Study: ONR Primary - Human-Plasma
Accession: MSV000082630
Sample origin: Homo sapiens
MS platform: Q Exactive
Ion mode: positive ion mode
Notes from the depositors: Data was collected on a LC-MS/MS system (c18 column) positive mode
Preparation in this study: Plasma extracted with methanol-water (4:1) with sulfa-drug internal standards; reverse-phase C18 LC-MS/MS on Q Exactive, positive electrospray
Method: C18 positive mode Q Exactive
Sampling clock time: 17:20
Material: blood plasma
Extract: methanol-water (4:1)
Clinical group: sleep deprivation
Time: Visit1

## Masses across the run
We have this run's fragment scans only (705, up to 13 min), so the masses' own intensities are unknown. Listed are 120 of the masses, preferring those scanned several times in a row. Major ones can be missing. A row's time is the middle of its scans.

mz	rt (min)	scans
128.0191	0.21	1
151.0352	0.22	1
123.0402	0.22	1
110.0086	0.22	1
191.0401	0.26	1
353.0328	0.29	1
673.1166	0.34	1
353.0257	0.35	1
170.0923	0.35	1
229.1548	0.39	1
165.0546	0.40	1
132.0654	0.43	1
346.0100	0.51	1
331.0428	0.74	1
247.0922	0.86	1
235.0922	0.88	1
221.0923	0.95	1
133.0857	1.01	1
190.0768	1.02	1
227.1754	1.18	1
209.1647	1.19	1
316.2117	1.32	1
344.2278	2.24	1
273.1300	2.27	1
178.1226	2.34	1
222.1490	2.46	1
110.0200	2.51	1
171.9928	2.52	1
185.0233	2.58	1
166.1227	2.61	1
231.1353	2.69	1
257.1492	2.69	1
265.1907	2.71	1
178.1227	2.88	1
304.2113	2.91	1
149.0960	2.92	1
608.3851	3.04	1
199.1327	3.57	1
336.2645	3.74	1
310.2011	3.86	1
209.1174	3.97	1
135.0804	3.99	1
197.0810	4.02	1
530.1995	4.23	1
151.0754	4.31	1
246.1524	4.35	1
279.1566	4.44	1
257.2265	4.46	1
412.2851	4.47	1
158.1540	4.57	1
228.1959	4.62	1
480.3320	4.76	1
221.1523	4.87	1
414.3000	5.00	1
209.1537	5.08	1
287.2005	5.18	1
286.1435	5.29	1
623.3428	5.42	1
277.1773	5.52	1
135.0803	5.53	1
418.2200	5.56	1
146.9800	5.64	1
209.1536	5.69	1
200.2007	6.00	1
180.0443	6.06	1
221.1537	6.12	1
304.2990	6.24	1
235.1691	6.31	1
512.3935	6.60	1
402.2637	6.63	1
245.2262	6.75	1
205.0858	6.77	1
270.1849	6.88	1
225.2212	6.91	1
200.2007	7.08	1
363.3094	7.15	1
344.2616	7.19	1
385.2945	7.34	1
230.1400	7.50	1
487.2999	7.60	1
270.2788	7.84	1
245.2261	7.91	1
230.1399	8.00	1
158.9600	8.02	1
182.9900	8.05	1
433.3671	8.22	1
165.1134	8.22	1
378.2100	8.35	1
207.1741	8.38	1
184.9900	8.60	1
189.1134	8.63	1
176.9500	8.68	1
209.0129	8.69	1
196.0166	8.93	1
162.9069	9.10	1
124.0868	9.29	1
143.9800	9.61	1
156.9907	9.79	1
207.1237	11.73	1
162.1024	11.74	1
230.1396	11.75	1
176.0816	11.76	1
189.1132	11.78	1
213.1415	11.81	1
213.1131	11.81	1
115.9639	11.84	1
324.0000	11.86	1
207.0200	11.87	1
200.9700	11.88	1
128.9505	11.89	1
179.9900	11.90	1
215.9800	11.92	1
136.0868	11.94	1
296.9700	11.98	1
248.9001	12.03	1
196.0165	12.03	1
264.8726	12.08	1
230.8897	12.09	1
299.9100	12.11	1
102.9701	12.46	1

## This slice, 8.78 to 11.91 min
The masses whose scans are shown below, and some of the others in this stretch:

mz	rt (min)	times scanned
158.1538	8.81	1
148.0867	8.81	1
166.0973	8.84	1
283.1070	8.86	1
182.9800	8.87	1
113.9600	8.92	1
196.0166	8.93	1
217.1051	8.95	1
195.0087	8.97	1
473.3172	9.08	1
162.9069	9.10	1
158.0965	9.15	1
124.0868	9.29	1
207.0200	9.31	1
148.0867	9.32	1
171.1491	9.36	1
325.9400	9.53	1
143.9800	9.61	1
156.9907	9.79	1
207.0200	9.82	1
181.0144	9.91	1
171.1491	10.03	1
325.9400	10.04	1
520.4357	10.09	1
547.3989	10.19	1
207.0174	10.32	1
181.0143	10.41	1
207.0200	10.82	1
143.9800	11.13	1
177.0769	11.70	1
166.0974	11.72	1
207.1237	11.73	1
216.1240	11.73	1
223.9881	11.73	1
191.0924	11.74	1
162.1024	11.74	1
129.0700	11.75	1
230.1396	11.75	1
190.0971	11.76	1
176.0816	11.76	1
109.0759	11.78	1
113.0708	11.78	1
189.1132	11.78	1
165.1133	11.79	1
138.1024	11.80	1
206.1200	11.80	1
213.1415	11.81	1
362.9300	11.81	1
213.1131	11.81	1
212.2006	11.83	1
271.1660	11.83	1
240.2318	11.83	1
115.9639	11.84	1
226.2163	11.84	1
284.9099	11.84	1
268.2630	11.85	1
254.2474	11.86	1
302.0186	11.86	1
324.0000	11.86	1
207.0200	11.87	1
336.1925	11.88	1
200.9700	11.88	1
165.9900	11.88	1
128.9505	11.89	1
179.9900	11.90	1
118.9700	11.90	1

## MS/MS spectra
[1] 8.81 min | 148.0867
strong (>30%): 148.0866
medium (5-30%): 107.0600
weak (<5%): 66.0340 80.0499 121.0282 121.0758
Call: The ion is C8H10N3+.
Peak formulas, by exact mass: 148.0866: C8H10N3+ (precursor) | 121.0758: C7H9N2+ (loss of HCN) | 107.0600: C6H7N2+ (loss of C2H3N) | 80.0499: C5H6N+ (loss of C3H4N2) | 66.0340: C4H4N+ (loss of C4H6N2)

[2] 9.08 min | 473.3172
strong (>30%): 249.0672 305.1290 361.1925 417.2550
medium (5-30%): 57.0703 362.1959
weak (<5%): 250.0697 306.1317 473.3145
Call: Ion C29H46O3P+, likely [M+H]+ of C29H45O3P; structure open.
Ranked candidates for C29H45O3P [M+H]+: CC(C)(C)c1ccc(OP(C)(=O)Oc2ccc(C(C)(C)C)cc2C(C)(C)C)c(C(C)(C)C)c1 (0.25) | bis(2,4-ditert-butylphenyl) methyl phosphite, COP(Oc1ccc(C(C)(C)C)cc1C(C)(C)C)Oc1ccc(C(C)(C)C)cc1C(C)(C)C (0.14) | Cc1cc(C(C)(C)C)c(OP(O)Oc2ccc(C(C)(C)C)cc2C(C)(C)C)c(C(C)(C)C)c1 (0.11) | something else (0.50)
Peak formulas, by exact mass: 473.3145: C29H46O3P+ (precursor) | 417.2550: C25H38O3P+ (loss of C4H8) | 361.1925: C21H30O3P+ | 305.1290: C17H22O3P+ | 249.0672: C13H14O3P+ | 57.0703: C4H9+

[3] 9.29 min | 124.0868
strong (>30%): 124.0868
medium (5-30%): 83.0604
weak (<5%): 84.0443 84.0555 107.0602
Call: The ion is C6H10N3+.
Peak formulas, by exact mass: 124.0868: C6H10N3+ (precursor) | 107.0602: C6H7N2+ (loss of NH3) | 84.0555: C3H6N3+ (loss of C3H4) | 83.0604: C4H7N2+ (loss of C2H3N)

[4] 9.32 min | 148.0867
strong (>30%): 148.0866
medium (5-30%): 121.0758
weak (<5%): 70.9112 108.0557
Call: Ion C8H10N3+, likely [M+H]+ of C8H9N3; structure open.
Ranked candidates for C8H9N3 [M+H]+: 7-methylidene-6,8-dihydro-5H-pyrido[2,3-d]pyrimidine, C=C1CCc2cncnc2N1 (0.06) | 6-methyl-1,2-dihydropyrido[3,2-c]pyridazine, Cc1ccc2c(n1)C=CNN2 (0.04) | something else (0.90)
Peak formulas, by exact mass: 148.0866: C8H10N3+ (precursor) | 121.0758: C7H9N2+ (loss of HCN) | 108.0557: C5H6N3+ (loss of C3H4)

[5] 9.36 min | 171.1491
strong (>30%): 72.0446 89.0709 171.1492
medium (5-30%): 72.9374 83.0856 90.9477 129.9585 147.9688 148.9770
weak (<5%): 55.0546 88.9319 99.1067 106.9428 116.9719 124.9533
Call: Ion C9H19N2O+, likely [M+H]+ of C9H18N2O; structure open.
Ranked candidates for C9H18N2O [M+H]+: 3-Cyclohexyl-1,1-dimethylurea, CN(C)C(=O)NC1CCCCC1 (0.42) | something else (0.58)
Peak formulas, by exact mass: 171.1492: C9H19N2O+ (precursor) | 89.0709: C3H9N2O+ (loss of C6H10) | 83.0856: C6H11+ (loss of C3H8N2O) | 72.0446: C3H6NO+ (loss of C6H13N)

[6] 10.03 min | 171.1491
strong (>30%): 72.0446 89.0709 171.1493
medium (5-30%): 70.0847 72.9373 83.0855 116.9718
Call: Ion C9H19N2O+, likely [M+H]+ of C9H18N2O; structure open.
Ranked candidates for C9H18N2O [M+H]+: 3-Cyclohexyl-1,1-dimethylurea, CN(C)C(=O)NC1CCCCC1 (0.42) | something else (0.58)
Peak formulas, by exact mass: 171.1493: C9H19N2O+ (precursor) | 89.0709: C3H9N2O+ (loss of C6H10) | 83.0855: C6H11+ (loss of C3H8N2O) | 72.0446: C3H6NO+ (loss of C6H13N)

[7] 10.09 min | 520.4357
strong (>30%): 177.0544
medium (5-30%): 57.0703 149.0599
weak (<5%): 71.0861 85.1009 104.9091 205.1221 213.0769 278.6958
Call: Ion C32H58NO4+, likely [M+NH4]+ of C32H54O4; structure open.
Peak formulas, by exact mass: 177.0544: C10H9O3+ | 149.0599: C9H9O2+ | 85.1009: C6H13+ | 71.0861: C5H11+ | 57.0703: C4H9+

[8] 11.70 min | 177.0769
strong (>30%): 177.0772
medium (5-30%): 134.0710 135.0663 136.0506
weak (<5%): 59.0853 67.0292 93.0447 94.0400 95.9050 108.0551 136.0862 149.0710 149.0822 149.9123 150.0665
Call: The ion is C8H9N4O+.
Peak formulas, by exact mass: 177.0772: C8H9N4O+ (precursor) | 150.0665: C7H8N3O+ (loss of HCN) | 149.0822: C7H9N4+ (loss of CO) | 136.0506: C6H6N3O+ (loss of C2H3N) | 135.0663: C6H7N4+ (loss of C2H2O) | 134.0710: C7H8N3+ (loss of HNCO) | 108.0551: C5H6N3+ (loss of C3H3NO) | 94.0400: C4H4N3+ (loss of C4H5NO) | 93.0447: C5H5N2+ (loss of C3H4N2O) | 67.0292: C3H3N2+

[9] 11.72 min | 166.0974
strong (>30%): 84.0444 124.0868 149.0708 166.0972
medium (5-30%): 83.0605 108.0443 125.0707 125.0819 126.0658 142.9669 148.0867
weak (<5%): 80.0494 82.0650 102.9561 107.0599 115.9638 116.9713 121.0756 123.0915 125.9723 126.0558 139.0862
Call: The ion is C8H12N3O+.
Peak formulas, by exact mass: 166.0972: C8H12N3O+ (precursor) | 149.0708: C8H9N2O+ (loss of NH3) | 148.0867: C8H10N3+ (loss of H2O) | 139.0862: C7H11N2O+ (loss of HCN) | 126.0658: C5H8N3O+ (loss of C3H4) | 125.0707: C6H9N2O+ (loss of C2H3N) | 124.0868: C6H10N3+ (loss of C2H2O) | 123.0915: C7H11N2+ (loss of HNCO) | 121.0756: C7H9N2+ (loss of CH3NO) | 108.0443: C6H6NO+ (loss of C2H6N2) | 107.0599: C6H7N2+ (loss of C2H5NO) | 84.0444: C4H6NO+ (loss of C4H6N2) | 83.0605: C4H7N2+ (loss of C4H5NO) | 82.0650: C5H8N+ (loss of C3H4N2O) | 80.0494: C5H6N+ (loss of C3H6N2O)

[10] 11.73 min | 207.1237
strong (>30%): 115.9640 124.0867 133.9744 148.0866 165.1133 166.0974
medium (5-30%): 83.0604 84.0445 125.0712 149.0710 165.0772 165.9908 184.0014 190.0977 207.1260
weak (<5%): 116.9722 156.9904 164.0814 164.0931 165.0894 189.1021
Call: The ion is C10H15N4O+.
Peak formulas, by exact mass: 207.1260: C10H15N4O+ (precursor) | 190.0977: C10H12N3O+ (loss of NH3) | 166.0974: C8H12N3O+ (loss of C2H3N) | 165.1133: C8H13N4+ (loss of C2H2O) | 165.0772: C7H9N4O+ (loss of C3H6) | 149.0710: C8H9N2O+ (loss of C2H6N2) | 148.0866: C8H10N3+ (loss of C2H5NO) | 125.0712: C6H9N2O+ (loss of C4H6N2) | 124.0867: C6H10N3+ (loss of C4H5NO) | 84.0445: C4H6NO+ | 83.0604: C4H7N2+

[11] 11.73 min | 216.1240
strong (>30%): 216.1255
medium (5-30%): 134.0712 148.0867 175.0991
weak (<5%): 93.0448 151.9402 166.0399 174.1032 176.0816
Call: The ion is C11H14N5+.
Peak formulas, by exact mass: 216.1255: C11H14N5+ (precursor) | 174.1032: C10H12N3+ (loss of CH2N2) | 148.0867: C8H10N3+ (loss of C3H4N2) | 134.0712: C7H8N3+ (loss of C4H6N2) | 93.0448: C5H5N2+

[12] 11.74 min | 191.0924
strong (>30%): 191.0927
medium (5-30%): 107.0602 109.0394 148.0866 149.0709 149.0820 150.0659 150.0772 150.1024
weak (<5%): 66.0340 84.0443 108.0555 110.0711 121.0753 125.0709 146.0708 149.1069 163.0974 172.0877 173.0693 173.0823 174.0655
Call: The ion is C9H11N4O+.
Peak formulas, by exact mass: 191.0927: C9H11N4O+ (precursor) | 174.0655: C9H8N3O+ (loss of NH3) | 173.0823: C9H9N4+ (loss of H2O) | 163.0974: C8H11N4+ (loss of CO) | 150.0659: C7H8N3O+ (loss of C2H3N) | 149.0820: C7H9N4+ (loss of C2H2O) | 149.0709: C8H9N2O+ (loss of CH2N2) | 148.0866: C8H10N3+ (loss of HNCO) | 146.0708: C8H8N3+ (loss of CH3NO) | 125.0709: C6H9N2O+ (loss of C3H2N2) | 121.0753: C7H9N2+ (loss of C2H2N2O) | 110.0711: C5H8N3+ (loss of C4H3NO) | 109.0394: C5H5N2O+ (loss of C4H6N2) | 108.0555: C5H6N3+ (loss of C4H5NO) | 107.0602: C6H7N2+ (loss of C3H4N2O) | 84.0443: C4H6NO+ | 66.0340: C4H4N+

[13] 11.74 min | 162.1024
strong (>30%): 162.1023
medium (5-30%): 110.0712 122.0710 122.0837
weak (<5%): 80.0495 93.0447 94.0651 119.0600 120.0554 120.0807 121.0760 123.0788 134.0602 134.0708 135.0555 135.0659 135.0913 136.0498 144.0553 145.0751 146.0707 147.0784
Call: Ion C9H12N3+, likely [M+H]+ of C9H11N3; structure open.
Peak formulas, by exact mass: 162.1023: C9H12N3+ (precursor) | 135.0913: C8H11N2+ (loss of HCN) | 134.0708: C7H8N3+ (loss of C2H4) | 122.0837: C7H10N2+• | 122.0710: C6H8N3+ (loss of C3H4) | 121.0760: C7H9N2+ (loss of C2H3N) | 120.0807: C8H10N+ (loss of CH2N2) | 120.0554: C6H6N3+ (loss of C3H6) | 119.0600: C7H7N2+ (loss of C2H5N) | 110.0712: C5H8N3+ (loss of C4H4)

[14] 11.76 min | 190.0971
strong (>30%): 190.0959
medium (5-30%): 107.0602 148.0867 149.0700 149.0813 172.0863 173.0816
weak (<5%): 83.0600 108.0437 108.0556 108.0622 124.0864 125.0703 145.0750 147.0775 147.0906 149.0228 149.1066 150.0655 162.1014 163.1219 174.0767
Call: The ion is C10H12N3O+.
Peak formulas, by exact mass: 190.0959: C10H12N3O+ (precursor) | 172.0863: C10H10N3+ (loss of H2O) | 150.0655: C7H8N3O+ (loss of C3H4) | 149.0700: C8H9N2O+ (loss of C2H3N) | 148.0867: C8H10N3+ (loss of C2H2O) | 125.0703: C6H9N2O+ (loss of C4H3N) | 124.0864: C6H10N3+ (loss of C4H2O) | 108.0556: C5H6N3+ (loss of C5H6O) | 108.0437: C6H6NO+ (loss of C4H6N2) | 107.0602: C6H7N2+ (loss of C4H5NO) | 83.0600: C4H7N2+

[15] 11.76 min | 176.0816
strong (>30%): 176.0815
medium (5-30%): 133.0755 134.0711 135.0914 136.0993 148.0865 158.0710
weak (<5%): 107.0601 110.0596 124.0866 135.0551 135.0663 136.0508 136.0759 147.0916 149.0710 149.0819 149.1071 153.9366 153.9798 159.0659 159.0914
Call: The ion is C9H10N3O+.
Peak formulas, by exact mass: 176.0815: C9H10N3O+ (precursor) | 158.0710: C9H8N3+ (loss of H2O) | 149.0710: C8H9N2O+ (loss of HCN) | 148.0865: C8H10N3+ (loss of CO) | 136.0759: C8H10NO+ (loss of CN2) | 136.0508: C6H6N3O+ (loss of C3H4) | 135.0551: C7H7N2O+ (loss of C2H3N) | 134.0711: C7H8N3+ (loss of C2H2O) | 133.0755: C8H9N2+ (loss of HNCO) | 110.0596: C6H8NO+ (loss of C3H2N2) | 107.0601: C6H7N2+ (loss of C3H3NO)

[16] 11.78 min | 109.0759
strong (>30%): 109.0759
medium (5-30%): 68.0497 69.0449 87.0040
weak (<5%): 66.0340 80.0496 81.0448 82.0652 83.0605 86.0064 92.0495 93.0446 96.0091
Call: The ion is C6H9N2+.
Peak formulas, by exact mass: 109.0759: C6H9N2+ (precursor) | 93.0446: C5H5N2+ (loss of CH4) | 92.0495: C6H6N+ (loss of NH3) | 83.0605: C4H7N2+ (loss of C2H2) | 82.0652: C5H8N+ (loss of HCN) | 81.0448: C4H5N2+ (loss of C2H4) | 80.0496: C5H6N+ (loss of CH3N) | 69.0449: C3H5N2+ (loss of C3H4) | 68.0497: C4H6N+ (loss of C2H3N) | 66.0340: C4H4N+ (loss of C2H5N)

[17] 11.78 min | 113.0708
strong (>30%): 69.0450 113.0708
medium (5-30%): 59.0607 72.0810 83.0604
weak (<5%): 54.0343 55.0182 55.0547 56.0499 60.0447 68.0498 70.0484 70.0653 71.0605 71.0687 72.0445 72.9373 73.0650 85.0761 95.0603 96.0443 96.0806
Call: Ion C5H9N2O+, likely [M+H]+ of C5H8N2O; structure open.
Ranked candidates for C5H8N2O [M+H]+: OCCn1ccnc1 (0.18) | something else (0.82)
Peak formulas, by exact mass: 113.0708: C5H9N2O+ (precursor) | 95.0603: C5H7N2+ (loss of H2O) | 85.0761: C4H9N2+ (loss of CO) | 83.0604: C4H7N2+ (loss of CH2O) | 72.0445: C3H6NO+ (loss of C2H3N) | 71.0605: C3H7N2+ (loss of C2H2O) | 70.0653: C4H8N+ (loss of HNCO) | 69.0450: C3H5N2+ (loss of C2H4O) | 60.0447: C2H6NO+ (loss of C3H3N) | 59.0607: C2H7N2+ (loss of C3H2O) | 55.0547: C4H7+ (loss of CH2N2O) | 55.0182: C3H3O+ (loss of C2H6N2)

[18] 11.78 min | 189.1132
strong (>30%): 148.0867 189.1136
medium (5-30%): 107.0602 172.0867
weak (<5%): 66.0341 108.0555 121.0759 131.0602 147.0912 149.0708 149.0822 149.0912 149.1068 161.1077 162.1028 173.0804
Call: The ion is C10H13N4+. May be an in-source fragment.
Peak formulas, by exact mass: 189.1136: C10H13N4+ (precursor) | 172.0867: C10H10N3+ (loss of NH3) | 162.1028: C9H12N3+ (loss of HCN) | 149.0822: C7H9N4+ (loss of C3H4) | 148.0867: C8H10N3+ (loss of C2H3N) | 147.0912: C9H11N2+ (loss of CH2N2) | 131.0602: C8H7N2+ (loss of C2H6N2) | 108.0555: C5H6N3+ (loss of C5H7N) | 107.0602: C6H7N2+ (loss of C4H6N2) | 66.0341: C4H4N+

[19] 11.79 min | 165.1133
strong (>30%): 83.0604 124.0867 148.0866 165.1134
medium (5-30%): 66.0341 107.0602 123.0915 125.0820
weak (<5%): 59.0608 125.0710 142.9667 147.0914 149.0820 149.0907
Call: The ion is C8H13N4+.
Peak formulas, by exact mass: 165.1134: C8H13N4+ (precursor) | 149.0820: C7H9N4+ (loss of CH4) | 148.0866: C8H10N3+ (loss of NH3) | 125.0820: C5H9N4+ (loss of C3H4) | 124.0867: C6H10N3+ (loss of C2H3N) | 123.0915: C7H11N2+ (loss of CH2N2) | 107.0602: C6H7N2+ (loss of C2H6N2) | 83.0604: C4H7N2+ (loss of C4H6N2) | 66.0341: C4H4N+ (loss of C4H9N3) | 59.0608: C2H7N2+

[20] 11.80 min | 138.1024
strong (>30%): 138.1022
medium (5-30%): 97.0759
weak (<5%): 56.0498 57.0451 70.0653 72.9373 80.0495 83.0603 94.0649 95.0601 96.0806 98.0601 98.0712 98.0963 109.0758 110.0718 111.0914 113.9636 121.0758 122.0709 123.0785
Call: The ion is C7H12N3+.
Peak formulas, by exact mass: 138.1022: C7H12N3+ (precursor) | 122.0709: C6H8N3+ (loss of CH4) | 121.0758: C7H9N2+ (loss of NH3) | 111.0914: C6H11N2+ (loss of HCN) | 110.0718: C5H8N3+ (loss of C2H4) | 109.0758: C6H9N2+ (loss of CH3N) | 98.0963: C6H12N+ (loss of CN2) | 98.0712: C4H8N3+ (loss of C3H4) | 97.0759: C5H9N2+ (loss of C2H3N) | 96.0806: C6H10N+ (loss of CH2N2) | 95.0601: C5H7N2+ (loss of C2H5N) | 94.0649: C6H8N+ (loss of CH4N2) | 83.0603: C4H7N2+ (loss of C3H5N) | 80.0495: C5H6N+ (loss of C2H6N2) | 70.0653: C4H8N+ (loss of C3H4N2) | 57.0451: C2H5N2+ (loss of C5H7N) | 56.0498: C3H6N+ (loss of C4H6N2)

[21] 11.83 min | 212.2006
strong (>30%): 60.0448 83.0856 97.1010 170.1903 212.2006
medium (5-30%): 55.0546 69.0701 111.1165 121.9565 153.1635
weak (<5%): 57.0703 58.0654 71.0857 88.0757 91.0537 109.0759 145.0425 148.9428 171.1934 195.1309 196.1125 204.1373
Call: The ion is C13H26NO+.
Peak formulas, by exact mass: 212.2006: C13H26NO+ (precursor) | 170.1903: C11H24N+ (loss of C2H2O) | 153.1635: C11H21+ (loss of C2H5NO) | 111.1165: C8H15+ | 97.1010: C7H13+ | 91.0537: C7H7+ | 83.0856: C6H11+ | 71.0857: C5H11+ | 69.0701: C5H9+ | 60.0448: C2H6NO+ | 57.0703: C4H9+ | 55.0546: C4H7+

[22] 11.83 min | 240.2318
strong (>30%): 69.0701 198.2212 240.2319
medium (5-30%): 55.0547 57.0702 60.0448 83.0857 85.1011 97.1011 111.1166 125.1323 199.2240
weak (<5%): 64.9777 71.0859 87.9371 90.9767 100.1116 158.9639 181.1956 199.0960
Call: The ion is C15H30NO+.
Peak formulas, by exact mass: 240.2319: C15H30NO+ (precursor) | 198.2212: C13H28N+ (loss of C2H2O) | 181.1956: C13H25+ (loss of C2H5NO) | 125.1323: C9H17+ | 111.1166: C8H15+ | 97.1011: C7H13+ | 85.1011: C6H13+ | 83.0857: C6H11+ | 71.0859: C5H11+ | 69.0701: C5H9+ | 60.0448: C2H6NO+ | 57.0702: C4H9+ | 55.0547: C4H7+

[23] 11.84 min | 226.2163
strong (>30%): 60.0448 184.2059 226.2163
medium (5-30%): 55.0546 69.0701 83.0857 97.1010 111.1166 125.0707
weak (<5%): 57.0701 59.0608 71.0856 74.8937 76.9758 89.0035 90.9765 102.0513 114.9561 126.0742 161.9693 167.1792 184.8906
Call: The ion is C14H28NO+.
Peak formulas, by exact mass: 226.2163: C14H28NO+ (precursor) | 184.2059: C12H26N+ (loss of C2H2O) | 167.1792: C12H23+ (loss of C2H5NO) | 111.1166: C8H15+ | 97.1010: C7H13+ | 83.0857: C6H11+ | 71.0856: C5H11+ | 69.0701: C5H9+ | 60.0448: C2H6NO+ | 57.0701: C4H9+ | 55.0546: C4H7+

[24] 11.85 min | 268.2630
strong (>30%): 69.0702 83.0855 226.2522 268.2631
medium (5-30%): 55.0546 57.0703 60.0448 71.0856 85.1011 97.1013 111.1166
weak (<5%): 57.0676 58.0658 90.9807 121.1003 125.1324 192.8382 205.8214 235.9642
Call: Best ion formula, uncertain: C17H34NO+.
Peak formulas, by exact mass: 268.2631: C17H34NO+ (precursor) | 226.2522: C15H32N+ (loss of C2H2O) | 125.1324: C9H17+ | 121.1003: C9H13+ | 111.1166: C8H15+ | 97.1013: C7H13+ | 85.1011: C6H13+ | 83.0855: C6H11+ | 71.0856: C5H11+ | 69.0702: C5H9+ | 60.0448: C2H6NO+ | 58.0658: C3H8N+ | 57.0703: C4H9+ | 55.0546: C4H7+

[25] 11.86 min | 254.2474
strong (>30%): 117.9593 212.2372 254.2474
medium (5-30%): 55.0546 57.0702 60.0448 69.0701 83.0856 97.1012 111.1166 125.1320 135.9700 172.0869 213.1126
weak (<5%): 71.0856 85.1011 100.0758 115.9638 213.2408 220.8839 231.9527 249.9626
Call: The ion is C16H32NO+.
Peak formulas, by exact mass: 254.2474: C16H32NO+ (precursor) | 212.2372: C14H30N+ (loss of C2H2O) | 125.1320: C9H17+ | 111.1166: C8H15+ | 100.0758: C5H10NO+ | 97.1012: C7H13+ | 85.1011: C6H13+ | 83.0856: C6H11+ | 71.0856: C5H11+ | 69.0701: C5H9+ | 60.0448: C2H6NO+ | 57.0702: C4H9+ | 55.0546: C4H7+

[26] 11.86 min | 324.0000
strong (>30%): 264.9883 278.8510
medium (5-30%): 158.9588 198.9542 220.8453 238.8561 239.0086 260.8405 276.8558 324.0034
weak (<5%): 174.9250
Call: Reads as inorganic or metal-containing ion.

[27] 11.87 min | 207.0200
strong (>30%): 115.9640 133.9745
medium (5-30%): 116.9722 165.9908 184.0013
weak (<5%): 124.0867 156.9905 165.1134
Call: Reads as inorganic or metal-containing ion. A better scan would help confirm this.

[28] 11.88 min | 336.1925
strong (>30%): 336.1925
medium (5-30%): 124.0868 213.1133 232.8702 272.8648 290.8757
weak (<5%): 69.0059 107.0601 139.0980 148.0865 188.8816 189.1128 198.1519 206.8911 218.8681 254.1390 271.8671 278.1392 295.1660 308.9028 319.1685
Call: Ion C18H22N7+, likely [M+H]+ of C18H21N7; structure open. A better scan would help confirm this.
Peak formulas, by exact mass: 336.1925: C18H22N7+ (precursor) | 295.1660: C16H19N6+ (loss of C2H3N) | 278.1392: C16H16N5+ (loss of C2H6N2) | 254.1390: C14H16N5+ (loss of C4H6N2) | 213.1133: C12H13N4+ | 189.1128: C10H13N4+ | 148.0865: C8H10N3+ | 139.0980: C6H11N4+ | 124.0868: C6H10N3+ | 107.0601: C6H7N2+

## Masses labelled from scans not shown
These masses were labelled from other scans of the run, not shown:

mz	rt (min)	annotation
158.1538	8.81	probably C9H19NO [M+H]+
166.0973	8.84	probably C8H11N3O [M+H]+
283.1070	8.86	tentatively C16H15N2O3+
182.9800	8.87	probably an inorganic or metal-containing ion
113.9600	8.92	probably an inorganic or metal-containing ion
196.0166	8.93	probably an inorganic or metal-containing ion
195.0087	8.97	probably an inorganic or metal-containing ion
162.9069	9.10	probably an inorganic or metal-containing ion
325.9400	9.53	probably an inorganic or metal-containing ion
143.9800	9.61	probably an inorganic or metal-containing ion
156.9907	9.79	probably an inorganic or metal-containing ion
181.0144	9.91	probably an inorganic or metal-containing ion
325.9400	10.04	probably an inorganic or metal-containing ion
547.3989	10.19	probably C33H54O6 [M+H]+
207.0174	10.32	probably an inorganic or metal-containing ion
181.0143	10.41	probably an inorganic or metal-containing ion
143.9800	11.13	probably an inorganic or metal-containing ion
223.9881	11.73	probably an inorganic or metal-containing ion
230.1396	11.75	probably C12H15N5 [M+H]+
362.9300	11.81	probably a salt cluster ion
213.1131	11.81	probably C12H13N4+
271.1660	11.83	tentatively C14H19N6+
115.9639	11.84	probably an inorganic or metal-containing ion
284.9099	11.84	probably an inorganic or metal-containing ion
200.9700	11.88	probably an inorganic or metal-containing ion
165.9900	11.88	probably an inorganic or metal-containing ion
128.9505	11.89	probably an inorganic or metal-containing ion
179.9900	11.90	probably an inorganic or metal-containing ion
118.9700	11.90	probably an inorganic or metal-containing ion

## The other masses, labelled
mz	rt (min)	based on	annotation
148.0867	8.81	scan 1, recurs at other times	C8H10N3+ (perhaps background, or a peak's tail)
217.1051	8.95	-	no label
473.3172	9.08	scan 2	probably C29H45O3P [M+H]+
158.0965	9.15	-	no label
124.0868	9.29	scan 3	C6H10N3+
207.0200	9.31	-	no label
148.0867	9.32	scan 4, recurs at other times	probably C8H9N3 [M+H]+ (perhaps background, or a peak's tail)
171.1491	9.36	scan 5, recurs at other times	probably C9H18N2O [M+H]+ (perhaps background, or a peak's tail)
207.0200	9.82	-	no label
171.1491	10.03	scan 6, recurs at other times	probably C9H18N2O [M+H]+ (perhaps background, or a peak's tail)
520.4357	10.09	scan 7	probably C32H54O4 [M+NH4]+
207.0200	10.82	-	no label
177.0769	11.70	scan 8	C8H9N4O+
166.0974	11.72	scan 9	C8H12N3O+
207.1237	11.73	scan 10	C10H15N4O+
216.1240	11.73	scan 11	C11H14N5+
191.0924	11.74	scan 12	C9H11N4O+
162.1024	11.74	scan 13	probably C9H11N3 [M+H]+
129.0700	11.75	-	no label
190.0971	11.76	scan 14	C10H12N3O+
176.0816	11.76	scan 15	C9H10N3O+
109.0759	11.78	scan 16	C6H9N2+
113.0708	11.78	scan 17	probably C5H8N2O [M+H]+
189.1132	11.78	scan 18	C10H13N4+
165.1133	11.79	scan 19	C8H13N4+
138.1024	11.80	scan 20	C7H12N3+
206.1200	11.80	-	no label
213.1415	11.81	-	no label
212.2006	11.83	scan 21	C13H26NO+
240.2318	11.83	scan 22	C15H30NO+
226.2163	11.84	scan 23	C14H28NO+
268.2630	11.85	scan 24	tentatively C17H34NO+
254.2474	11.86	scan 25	C16H32NO+
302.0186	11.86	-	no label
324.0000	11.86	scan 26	probably an inorganic or metal-containing ion
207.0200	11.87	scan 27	probably an inorganic or metal-containing ion
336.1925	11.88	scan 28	probably C18H21N7 [M+H]+